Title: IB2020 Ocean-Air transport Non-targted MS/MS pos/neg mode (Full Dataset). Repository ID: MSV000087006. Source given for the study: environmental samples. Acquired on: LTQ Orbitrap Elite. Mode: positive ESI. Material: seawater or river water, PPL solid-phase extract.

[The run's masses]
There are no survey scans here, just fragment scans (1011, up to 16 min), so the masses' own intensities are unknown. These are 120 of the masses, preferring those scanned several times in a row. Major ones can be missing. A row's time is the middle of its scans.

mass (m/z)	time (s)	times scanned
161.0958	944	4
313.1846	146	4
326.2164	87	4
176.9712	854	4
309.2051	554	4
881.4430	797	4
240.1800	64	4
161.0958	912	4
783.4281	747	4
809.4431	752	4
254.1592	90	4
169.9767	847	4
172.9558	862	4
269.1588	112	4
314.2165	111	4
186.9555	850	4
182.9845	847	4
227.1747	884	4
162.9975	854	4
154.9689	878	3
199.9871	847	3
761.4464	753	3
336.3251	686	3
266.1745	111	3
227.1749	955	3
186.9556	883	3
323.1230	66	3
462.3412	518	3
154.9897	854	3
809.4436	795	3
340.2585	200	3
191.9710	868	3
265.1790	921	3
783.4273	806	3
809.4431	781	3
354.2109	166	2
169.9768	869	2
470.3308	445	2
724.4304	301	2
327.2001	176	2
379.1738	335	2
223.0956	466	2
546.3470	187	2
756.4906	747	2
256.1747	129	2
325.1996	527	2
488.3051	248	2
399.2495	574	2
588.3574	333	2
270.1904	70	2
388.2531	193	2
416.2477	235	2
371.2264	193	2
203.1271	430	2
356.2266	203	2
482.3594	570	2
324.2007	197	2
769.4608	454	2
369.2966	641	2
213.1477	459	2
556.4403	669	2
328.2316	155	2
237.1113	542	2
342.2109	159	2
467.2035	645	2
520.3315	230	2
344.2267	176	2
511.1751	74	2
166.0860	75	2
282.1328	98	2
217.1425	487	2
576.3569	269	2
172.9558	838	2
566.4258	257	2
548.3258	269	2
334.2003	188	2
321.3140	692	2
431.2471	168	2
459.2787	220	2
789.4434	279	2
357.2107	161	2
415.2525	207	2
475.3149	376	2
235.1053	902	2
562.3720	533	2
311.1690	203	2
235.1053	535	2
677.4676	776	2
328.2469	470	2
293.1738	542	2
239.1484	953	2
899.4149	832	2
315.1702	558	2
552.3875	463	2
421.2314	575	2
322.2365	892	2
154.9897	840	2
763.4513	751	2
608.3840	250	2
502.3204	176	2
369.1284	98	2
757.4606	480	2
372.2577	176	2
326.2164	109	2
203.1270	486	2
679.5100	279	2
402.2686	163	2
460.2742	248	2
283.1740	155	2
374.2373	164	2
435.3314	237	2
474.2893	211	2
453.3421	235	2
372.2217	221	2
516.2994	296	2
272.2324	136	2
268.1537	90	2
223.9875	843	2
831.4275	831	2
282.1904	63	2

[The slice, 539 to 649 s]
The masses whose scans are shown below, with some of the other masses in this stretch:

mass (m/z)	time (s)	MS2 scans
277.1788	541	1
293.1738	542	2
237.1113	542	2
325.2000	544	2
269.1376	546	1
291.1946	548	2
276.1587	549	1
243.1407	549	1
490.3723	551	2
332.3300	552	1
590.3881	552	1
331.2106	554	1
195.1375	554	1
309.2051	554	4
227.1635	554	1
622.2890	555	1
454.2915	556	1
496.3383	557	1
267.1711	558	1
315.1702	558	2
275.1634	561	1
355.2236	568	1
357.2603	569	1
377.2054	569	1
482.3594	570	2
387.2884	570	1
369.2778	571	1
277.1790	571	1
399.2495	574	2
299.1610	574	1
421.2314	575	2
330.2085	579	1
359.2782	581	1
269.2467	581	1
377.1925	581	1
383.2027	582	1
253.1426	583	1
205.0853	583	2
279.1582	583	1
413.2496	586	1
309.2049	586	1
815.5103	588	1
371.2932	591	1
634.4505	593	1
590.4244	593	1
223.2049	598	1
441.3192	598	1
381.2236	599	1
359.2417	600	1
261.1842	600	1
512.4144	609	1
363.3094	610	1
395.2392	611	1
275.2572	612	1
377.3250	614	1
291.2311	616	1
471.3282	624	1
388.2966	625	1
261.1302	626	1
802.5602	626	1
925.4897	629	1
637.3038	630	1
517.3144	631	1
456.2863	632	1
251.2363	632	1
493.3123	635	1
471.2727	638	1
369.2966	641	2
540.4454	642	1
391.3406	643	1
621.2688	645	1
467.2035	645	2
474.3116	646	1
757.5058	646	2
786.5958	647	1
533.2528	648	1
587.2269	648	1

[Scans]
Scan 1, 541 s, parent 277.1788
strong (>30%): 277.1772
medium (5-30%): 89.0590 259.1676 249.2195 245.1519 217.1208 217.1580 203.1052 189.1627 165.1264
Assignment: Ion C17H25O3+, likely [M+H]+ of C17H24O3; structure open. (p = 0.87).
Fragment ions:
- 277.1772 precursor
- 259.1676 C17H23O2+ loss of H2O
- 245.1519 C16H21O2+ loss of CH4O
- 217.1580 C15H21O+ loss of C2H4O2
- 217.1208 C14H17O2+ loss of C3H8O
- 203.1052 C13H15O2+ loss of C4H10O
- 189.1627 C14H21+ loss of C3H4O3
- 165.1264 C11H17O+

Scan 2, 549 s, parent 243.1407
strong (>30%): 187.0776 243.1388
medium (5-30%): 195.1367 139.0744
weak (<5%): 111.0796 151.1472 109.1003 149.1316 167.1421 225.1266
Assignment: Tentative composition C13H23O2S+. (p = 0.87).
Fragment ions:
- 243.1388 precursor
- 195.1367 C12H19O2+ loss of CH4S
- 187.0776 C9H15O2S+ loss of C4H8
- 151.1472 C11H19+ loss of C2H4O2S
- 139.0744 C8H11O2+
- 111.0796 C7H11O+

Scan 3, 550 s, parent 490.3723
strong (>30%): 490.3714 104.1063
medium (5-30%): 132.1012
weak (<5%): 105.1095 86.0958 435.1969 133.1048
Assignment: [M+H]+ of C26H51NO7; probably LDGCC 16:0, CCCCCCCCCCCCCCCC(=O)OCC(O)COC(OCC[N+](C)(C)C)C(=O)[O-] or a near isomer. (p = 0.84).
Fragment ions:
- 490.3714 precursor
- 132.1012 C6H14NO2+
- 104.1063 C5H14NO+

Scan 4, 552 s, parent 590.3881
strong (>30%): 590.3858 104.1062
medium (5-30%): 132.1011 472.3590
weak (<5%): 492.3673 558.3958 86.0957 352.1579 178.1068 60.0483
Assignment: Candidate ion formulas, none certain: C30H56NO10+ 0.72. Assuming C30H56NO10+: peaks explained: 472.3590 C26H50NO6+, 132.1011 C6H14NO2+, 104.1062 C5H14NO+.

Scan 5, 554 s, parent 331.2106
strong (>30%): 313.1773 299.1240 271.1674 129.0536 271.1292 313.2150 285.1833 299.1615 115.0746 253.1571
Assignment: By mass alone: 129.0536 C6H9O3+, 115.0746 C6H11O2+.

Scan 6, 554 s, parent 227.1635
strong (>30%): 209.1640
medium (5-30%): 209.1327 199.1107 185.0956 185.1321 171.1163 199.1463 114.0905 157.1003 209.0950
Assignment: Composition C13H23O3+; not identified further. This scan alone may not settle the call.

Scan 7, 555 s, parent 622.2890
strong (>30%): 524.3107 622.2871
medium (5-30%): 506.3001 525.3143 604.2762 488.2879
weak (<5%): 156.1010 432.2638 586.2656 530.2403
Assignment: Neutral losses: H2O to 604.2762, H3PO4 to 524.3107.

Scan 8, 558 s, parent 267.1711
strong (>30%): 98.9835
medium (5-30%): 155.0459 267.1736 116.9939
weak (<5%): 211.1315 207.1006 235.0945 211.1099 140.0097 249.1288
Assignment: Likely Tributyl phosphate, CCCCOP(=O)(OCCCC)OCCCC (C12H27O4P, [M+H]+). (p = 0.80). Class: Organic phosphoric acids and derivatives.
Fragment ions:
- 155.0459 C4H12O4P+
- 98.9835 H4O4P+
Ranked candidates for C12H27O4P [M+H]+:
- Tributyl phosphate, CCCCOP(=O)(OCCCC)OCCCC, p=0.80
- Triisobutyl phosphate, CC(C)COP(=O)(OCC(C)C)OCC(C)C, p=0.04
- not listed, p=0.16

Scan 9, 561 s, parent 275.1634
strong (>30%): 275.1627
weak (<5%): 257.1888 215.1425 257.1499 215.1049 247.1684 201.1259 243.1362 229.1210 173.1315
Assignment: Composition C17H23O3+; not identified further. (p = 0.99).
Fragment ions:
- 275.1627 precursor
- 247.1684 C16H23O2+ loss of CO
- 243.1362 C16H19O2+ loss of CH4O
- 229.1210 C15H17O2+ loss of C2H6O
- 215.1425 C15H19O+ loss of C2H4O2
- 215.1049 C14H15O2+ loss of C3H8O
- 201.1259 C14H17O+ loss of C3H6O2
- 173.1315 C13H17+

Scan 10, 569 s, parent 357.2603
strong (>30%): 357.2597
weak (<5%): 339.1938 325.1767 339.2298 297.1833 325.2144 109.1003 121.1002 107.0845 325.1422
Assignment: Composition C18H38NaO5+; not identified further. Another ion of the same compound would help confirm this.

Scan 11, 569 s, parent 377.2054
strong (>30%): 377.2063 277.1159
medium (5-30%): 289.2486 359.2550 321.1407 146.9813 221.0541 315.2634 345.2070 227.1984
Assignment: Neutral losses: C4H8 to 321.1407.

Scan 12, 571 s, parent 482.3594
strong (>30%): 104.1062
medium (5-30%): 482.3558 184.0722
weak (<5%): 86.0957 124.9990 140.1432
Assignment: Likely the lipid LPC O-16:0 (C24H52NO6P, [M+H]+). (p = 0.84).
Fragment ions:
- 482.3558 precursor
- 184.0722 C5H15NO4P+
- 104.1062 C5H14NO+
- 86.0957 C5H12N+

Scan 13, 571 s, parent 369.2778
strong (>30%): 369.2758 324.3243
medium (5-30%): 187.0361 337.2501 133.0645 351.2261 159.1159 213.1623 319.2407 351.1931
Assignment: Tentative composition C25H37O2+. (p = 0.69).
Fragment ions:
- 369.2758 precursor
- 337.2501 C24H33O+ loss of CH4O
- 319.2407 C24H31+
- 213.1623 C16H21+
- 159.1159 C12H15+
- 133.0645 C9H9O+
Ranked candidates for C25H36O2 [M+H]+:
- Variecolin, C=C(C)C1CCC2(C)CCC3(C)CC4C(C)CC(=O)C4C(C=O)=CCC3C12, p=0.24
- not listed, p=0.76

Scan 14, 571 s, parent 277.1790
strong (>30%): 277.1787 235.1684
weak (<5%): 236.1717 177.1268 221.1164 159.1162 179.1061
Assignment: Ion C17H25O3+, likely [M+H]+ of C17H24O3; structure open. (p = 0.73).
Fragment ions:
- 277.1787 precursor
- 235.1684 C15H23O2+ loss of C2H2O
Ranked candidates for C17H24O3 [M+H]+:
- (3,6-ditert-butyl-2-formylphenyl) acetate, CC(=O)Oc1c(C(C)(C)C)ccc(C(C)(C)C)c1C=O, p=0.09
- (2,6-ditert-butyl-4-formylphenyl) acetate, CC(=O)Oc1c(C(C)(C)C)cc(C=O)cc1C(C)(C)C, p=0.04
- CC(=O)OC=C1C=C(C(C)(C)C)C(=O)C(C(C)(C)C)=C1, p=0.03
- not listed, p=0.84

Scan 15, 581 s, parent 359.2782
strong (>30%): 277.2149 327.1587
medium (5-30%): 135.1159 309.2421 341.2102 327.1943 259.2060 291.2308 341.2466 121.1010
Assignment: Tentative composition C20H39O5+. (p = 0.83).
Fragment ions:
- 291.2308 C19H31O2+
- 277.2149 C18H29O2+
- 135.1159 C10H15+
- 121.1010 C9H13+

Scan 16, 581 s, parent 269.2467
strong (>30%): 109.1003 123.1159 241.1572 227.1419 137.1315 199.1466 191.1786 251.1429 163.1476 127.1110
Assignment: Ion C17H33O2+, likely [M+H]+ of C17H32O2; structure open. (p = 0.78).
Fragment ions:
- 191.1786 C14H23+
- 137.1315 C10H17+
- 127.1110 C8H15O+
- 123.1159 C9H15+
- 109.1003 C8H13+
Ranked candidates for C17H32O2 [M+H]+:
- CC(O)CC1C(C)(O)CCC2C(C)(C)CCCC21C, p=0.12
- CC1CC(C)(C)C2CCC(C)(O)C(CCO)C2(C)C1, p=0.03
- not listed, p=0.85

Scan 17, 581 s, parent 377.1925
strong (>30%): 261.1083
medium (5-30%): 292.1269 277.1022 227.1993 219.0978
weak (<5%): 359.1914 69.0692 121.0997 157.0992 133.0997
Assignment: Candidate ion formulas, none certain: C19H30NaO6+ 0.09.

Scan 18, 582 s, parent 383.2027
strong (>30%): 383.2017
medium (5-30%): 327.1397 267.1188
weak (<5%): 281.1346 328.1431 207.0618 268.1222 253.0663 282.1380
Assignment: Likely Tributyl citrate, CCCCOC(=O)CC(O)(CC(=O)OCCCC)C(=O)OCCCC (C18H32O7, [M+Na]+). (p = 0.86). Class: Carboxylic acids and derivatives.
Fragment ions:
- 383.2017 precursor
- 327.1397 C14H24NaO7+ loss of C4H8
- 281.1346 C13H22NaO5+
- 267.1188 C12H20NaO5+
- 253.0663 C10H14NaO6+
- 207.0618 C9H12NaO4+
Ranked candidates for C18H32O7 [M+Na]+:
- Tributyl citrate, CCCCOC(=O)CC(O)(CC(=O)OCCCC)C(=O)OCCCC, p=0.86
- tris(2-methylpropyl) 2-hydroxypropane-1,2,3-tricarboxylate, CC(C)COC(=O)CC(O)(CC(=O)OCC(C)C)C(=O)OCC(C)C, p=0.06
- not listed, p=0.08

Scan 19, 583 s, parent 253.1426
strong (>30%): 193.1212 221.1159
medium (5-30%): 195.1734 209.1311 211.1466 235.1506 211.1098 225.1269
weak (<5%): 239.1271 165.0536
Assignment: Tentative composition C14H21O4+. This scan alone may not settle the call. (p = 0.90).
Fragment ions:
- 239.1271 C13H19O4+ loss of CH2
- 221.1159 C13H17O3+ loss of CH4O
- 193.1212 C12H17O2+ loss of C2H4O2
- 165.0536 C9H9O3+ loss of C5H12O

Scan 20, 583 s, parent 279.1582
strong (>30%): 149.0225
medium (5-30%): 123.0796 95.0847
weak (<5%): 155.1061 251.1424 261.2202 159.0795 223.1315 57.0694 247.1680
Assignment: Ion C16H23O4+, likely [M+H]+ of C16H22O4; structure open. (p = 1.00). Class: Benzene and substituted derivatives.
Fragment ions:
- 155.1061 C9H15O2+
- 149.0225 C8H5O3+
- 123.0796 C8H11O+
- 95.0847 C7H11+

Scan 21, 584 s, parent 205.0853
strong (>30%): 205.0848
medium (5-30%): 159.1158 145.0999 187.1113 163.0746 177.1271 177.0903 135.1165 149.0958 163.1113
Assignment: Tentative composition C12H13O3+.

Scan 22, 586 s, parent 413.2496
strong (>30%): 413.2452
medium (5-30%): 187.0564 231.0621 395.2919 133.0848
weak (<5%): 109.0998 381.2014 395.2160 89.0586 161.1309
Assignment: By mass alone: 161.1309 C12H17+, 133.0848 C6H13O3+, 89.0586 C4H9O2+. Candidate ion formulas, none certain: C20H38NaO7+ 0.11.

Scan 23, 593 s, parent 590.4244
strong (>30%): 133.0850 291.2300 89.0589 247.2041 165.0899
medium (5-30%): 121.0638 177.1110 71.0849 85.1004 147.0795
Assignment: [M+NH4]+ of C31H56O9; a weak lead is CCCCCCCCCc1ccc(OCCOCCOCCOCCOCCOCCOCCOCCO)cc1 or something close to it. (p = 0.52). Class: Phenol ethers.
Fragment ions:
- 291.2300 C19H31O2+
- 247.2041 C17H27O+
- 165.0899 C10H13O2+
- 147.0795 C10H11O+
- 121.0638 C8H9O+
- 85.1004 C6H13+
- 71.0849 C5H11+
Ranked candidates for C31H56O9 [M+NH4]+:
- CCCCCCCCCc1ccc(OCCOCCOCCOCCOCCOCCOCCOCCO)cc1, p=0.30
- CCCCCCC(C)(C)c1ccc(OCCOCCOCCOCCOCCOCCOCCOCCO)cc1, p=0.20
- not listed, p=0.50

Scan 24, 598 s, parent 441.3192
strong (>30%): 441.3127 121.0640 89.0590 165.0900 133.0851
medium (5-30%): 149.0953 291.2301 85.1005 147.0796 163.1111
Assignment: Candidate ion formulas, none certain: C25H45O6+ 0.71. Top candidate: [M+H]+ of C25H44O6. Assuming C25H45O6+: assigned ions: 291.2301 C19H31O2+, 165.0900 C10H13O2+, 163.1111 C11H15O+, 149.0953 C10H13O+, 147.0796 C10H11O+, 121.0640 C8H9O+, 85.1005 C6H13+.

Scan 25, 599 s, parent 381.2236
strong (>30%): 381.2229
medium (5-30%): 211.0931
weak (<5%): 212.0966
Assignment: Tentative composition C19H34NaO6+. (p = 0.83).
Fragment ions:
- 381.2229 precursor
- 211.0931 C9H16NaO4+

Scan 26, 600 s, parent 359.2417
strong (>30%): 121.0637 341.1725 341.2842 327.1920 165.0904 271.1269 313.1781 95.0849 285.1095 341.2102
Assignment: Tentative composition C19H35O6+. Another ion of the same compound would help confirm this.

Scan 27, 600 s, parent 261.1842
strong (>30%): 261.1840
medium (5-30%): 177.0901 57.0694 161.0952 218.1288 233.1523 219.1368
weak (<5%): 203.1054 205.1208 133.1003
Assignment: Composition C17H25O2+; not identified further. (p = 0.98).
Fragment ions:
- 261.1840 precursor
- 233.1523 C15H21O2+ loss of C2H4
- 219.1368 C14H19O2+ loss of C3H6
- 218.1288 C14H18O2+•
- 205.1208 C13H17O2+ loss of C4H8
- 203.1054 C13H15O2+ loss of C4H10
- 177.0901 C11H13O2+ loss of C6H12
- 161.0952 C11H13O+
- 133.1003 C10H13+
- 57.0694 C4H9+

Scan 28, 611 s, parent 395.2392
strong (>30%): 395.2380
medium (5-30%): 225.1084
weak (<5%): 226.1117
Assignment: Composition C20H36NaO6+; not identified further. (p = 0.98).
Fragment ions:
- 395.2380 precursor
- 225.1084 C10H18NaO4+

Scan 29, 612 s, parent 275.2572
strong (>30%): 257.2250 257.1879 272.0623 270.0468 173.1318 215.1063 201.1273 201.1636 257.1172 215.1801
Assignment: Composition C16H35O3+; not identified further. This scan alone may not settle the call.

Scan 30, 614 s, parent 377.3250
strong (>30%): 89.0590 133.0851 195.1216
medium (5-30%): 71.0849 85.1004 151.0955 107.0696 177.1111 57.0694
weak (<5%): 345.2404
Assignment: [M+H]+ of C21H44O5; a weak lead is 2-[2-[2-(2-tridecoxyethoxy)ethoxy]ethoxy]ethanol, CCCCCCCCCCCCCOCCOCCOCCOCCO or something close to it. (p = 0.57). Class: Organooxygen compounds.
Fragment ions:
- 195.1216 C8H19O5+
- 151.0955 C6H15O4+
- 107.0696 C4H11O3+
- 85.1004 C6H13+
- 71.0849 C5H11+
- 57.0694 C4H9+

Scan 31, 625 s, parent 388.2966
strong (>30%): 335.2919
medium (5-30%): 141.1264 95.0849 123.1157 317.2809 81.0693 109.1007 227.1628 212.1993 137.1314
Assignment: By mass alone: 141.1264 C9H17O+, 137.1314 C10H17+, 123.1157 C9H15+, 109.1007 C8H13+, 95.0849 C7H11+, 81.0693 C6H9+.

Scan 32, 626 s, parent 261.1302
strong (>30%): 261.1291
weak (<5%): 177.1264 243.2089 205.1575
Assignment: Composition C10H22NaO6+; not identified further. Another ion of the same compound would help confirm this.

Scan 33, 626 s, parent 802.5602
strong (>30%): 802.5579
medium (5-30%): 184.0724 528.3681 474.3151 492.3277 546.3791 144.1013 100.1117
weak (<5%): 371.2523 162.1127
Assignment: By mass alone: 144.1013 C7H14NO2+, 100.1117 C6H14N+.

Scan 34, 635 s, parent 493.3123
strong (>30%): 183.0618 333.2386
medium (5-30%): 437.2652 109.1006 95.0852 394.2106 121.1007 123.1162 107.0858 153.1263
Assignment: Tentative composition C26H46NaO7+. (p = 0.81).
Fragment ions:
- 333.2386 C19H34NaO3+
- 183.0618 C7H12NaO4+
- 153.1263 C10H17O+
- 123.1162 C9H15+
- 121.1007 C9H13+
- 109.1006 C8H13+
- 107.0858 C8H11+
- 95.0852 C7H11+

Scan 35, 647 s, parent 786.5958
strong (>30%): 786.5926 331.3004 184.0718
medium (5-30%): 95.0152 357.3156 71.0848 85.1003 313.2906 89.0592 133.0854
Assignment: phosphatidylcholine; PC 36:2; C44H84NO8P; [M+H]+. Only the total of carbons and double bonds is known.
Fragment ions:
- 786.5926 precursor
- 184.0718 C5H15NO4P+
- 85.1003 C6H13+
- 71.0848 C5H11+

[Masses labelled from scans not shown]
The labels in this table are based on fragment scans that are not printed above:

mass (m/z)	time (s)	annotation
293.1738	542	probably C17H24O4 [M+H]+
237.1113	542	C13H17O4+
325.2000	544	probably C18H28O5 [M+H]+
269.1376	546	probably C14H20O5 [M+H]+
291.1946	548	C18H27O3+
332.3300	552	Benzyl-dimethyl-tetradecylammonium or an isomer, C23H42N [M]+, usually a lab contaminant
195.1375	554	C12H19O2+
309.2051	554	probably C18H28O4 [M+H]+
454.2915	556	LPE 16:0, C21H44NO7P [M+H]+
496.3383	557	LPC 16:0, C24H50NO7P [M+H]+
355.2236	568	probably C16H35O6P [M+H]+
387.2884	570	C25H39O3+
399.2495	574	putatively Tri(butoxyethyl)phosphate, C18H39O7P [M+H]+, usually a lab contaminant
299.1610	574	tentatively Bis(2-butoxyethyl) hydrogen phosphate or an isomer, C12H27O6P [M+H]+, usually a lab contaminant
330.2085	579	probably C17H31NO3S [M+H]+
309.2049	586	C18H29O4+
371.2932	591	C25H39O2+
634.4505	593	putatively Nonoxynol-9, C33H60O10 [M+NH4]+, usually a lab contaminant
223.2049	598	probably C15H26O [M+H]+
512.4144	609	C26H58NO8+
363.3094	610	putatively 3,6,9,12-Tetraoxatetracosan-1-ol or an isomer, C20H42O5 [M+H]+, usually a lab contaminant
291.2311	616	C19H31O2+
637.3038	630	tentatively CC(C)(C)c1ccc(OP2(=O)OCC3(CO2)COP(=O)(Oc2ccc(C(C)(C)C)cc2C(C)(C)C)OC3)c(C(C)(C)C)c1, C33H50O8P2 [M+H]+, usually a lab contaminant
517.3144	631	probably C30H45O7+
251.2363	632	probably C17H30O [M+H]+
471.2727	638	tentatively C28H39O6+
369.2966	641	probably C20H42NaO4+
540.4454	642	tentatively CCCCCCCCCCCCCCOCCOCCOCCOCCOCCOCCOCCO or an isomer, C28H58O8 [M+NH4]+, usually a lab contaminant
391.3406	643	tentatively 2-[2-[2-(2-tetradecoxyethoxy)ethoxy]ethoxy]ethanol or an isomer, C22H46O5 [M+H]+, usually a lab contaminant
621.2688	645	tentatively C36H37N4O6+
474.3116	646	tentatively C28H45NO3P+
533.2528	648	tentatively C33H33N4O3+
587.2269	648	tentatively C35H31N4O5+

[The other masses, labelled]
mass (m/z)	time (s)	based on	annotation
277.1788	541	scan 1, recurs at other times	probably C17H24O3 [M+H]+ (perhaps background, or a peak's tail)
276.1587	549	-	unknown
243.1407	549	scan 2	tentatively C13H23O2S+
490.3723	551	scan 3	likely LDGCC 16:0 or an isomer, C26H51NO7 [M+H]+
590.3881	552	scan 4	unknown
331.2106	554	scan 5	unknown
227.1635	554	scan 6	probably C13H23O3+
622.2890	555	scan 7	unknown
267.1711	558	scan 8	likely Tributyl phosphate, C12H27O4P [M+H]+, usually a lab contaminant
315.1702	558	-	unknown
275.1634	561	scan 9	C17H23O3+
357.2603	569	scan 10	probably C18H38NaO5+
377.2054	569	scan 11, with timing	probably [M+Na]+ of the molecule that gives 355.2236 (C16H35O6P)
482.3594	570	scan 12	likely LPC O-16:0, C24H52NO6P [M+H]+
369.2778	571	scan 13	tentatively C25H37O2+
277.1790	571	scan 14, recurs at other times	probably C17H24O3 [M+H]+ (perhaps background, or a peak's tail)
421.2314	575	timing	probably [M+Na]+ of the molecule that gives 399.2495 (putatively Tri(butoxyethyl)phosphate), usually a lab contaminant
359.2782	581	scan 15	tentatively C20H39O5+
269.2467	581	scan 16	probably C17H32O2 [M+H]+
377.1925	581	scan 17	unknown
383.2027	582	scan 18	likely Tributyl citrate, C18H32O7 [M+Na]+, usually a lab contaminant
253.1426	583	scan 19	tentatively C14H21O4+
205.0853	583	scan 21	tentatively C12H13O3+
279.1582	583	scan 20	probably C16H22O4 [M+H]+
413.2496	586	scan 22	unknown
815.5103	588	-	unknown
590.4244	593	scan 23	tentatively CCCCCCCCCc1ccc(OCCOCCOCCOCCOCCOCCOCCOCCO)cc1 or an isomer, C31H56O9 [M+NH4]+, usually a lab contaminant
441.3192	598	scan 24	unknown
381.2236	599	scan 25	tentatively C19H34NaO6+
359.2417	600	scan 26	tentatively C19H35O6+
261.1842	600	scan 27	C17H25O2+
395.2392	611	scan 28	C20H36NaO6+
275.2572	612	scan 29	probably C16H35O3+
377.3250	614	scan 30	tentatively 2-[2-[2-(2-tridecoxyethoxy)ethoxy]ethoxy]ethanol or an isomer, C21H44O5 [M+H]+, usually a lab contaminant
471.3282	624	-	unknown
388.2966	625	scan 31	unknown
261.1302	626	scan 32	probably C10H22NaO6+
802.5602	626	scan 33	unknown
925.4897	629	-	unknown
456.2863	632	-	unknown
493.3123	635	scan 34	tentatively C26H46NaO7+
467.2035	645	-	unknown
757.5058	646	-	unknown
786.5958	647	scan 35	PC 36:2, C44H84NO8P [M+H]+

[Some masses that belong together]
- At 568 s, 2 masses probably come from one molecule, C16H35O6P: 355.2236 [M+H]+ and 377.2054 [M+Na]+.
- At 574 s, 2 masses probably come from one molecule, putatively Tri(butoxyethyl)phosphate (C18H39O7P), usually a lab contaminant: 399.2495 [M+H]+ and 421.2314 [M+Na]+.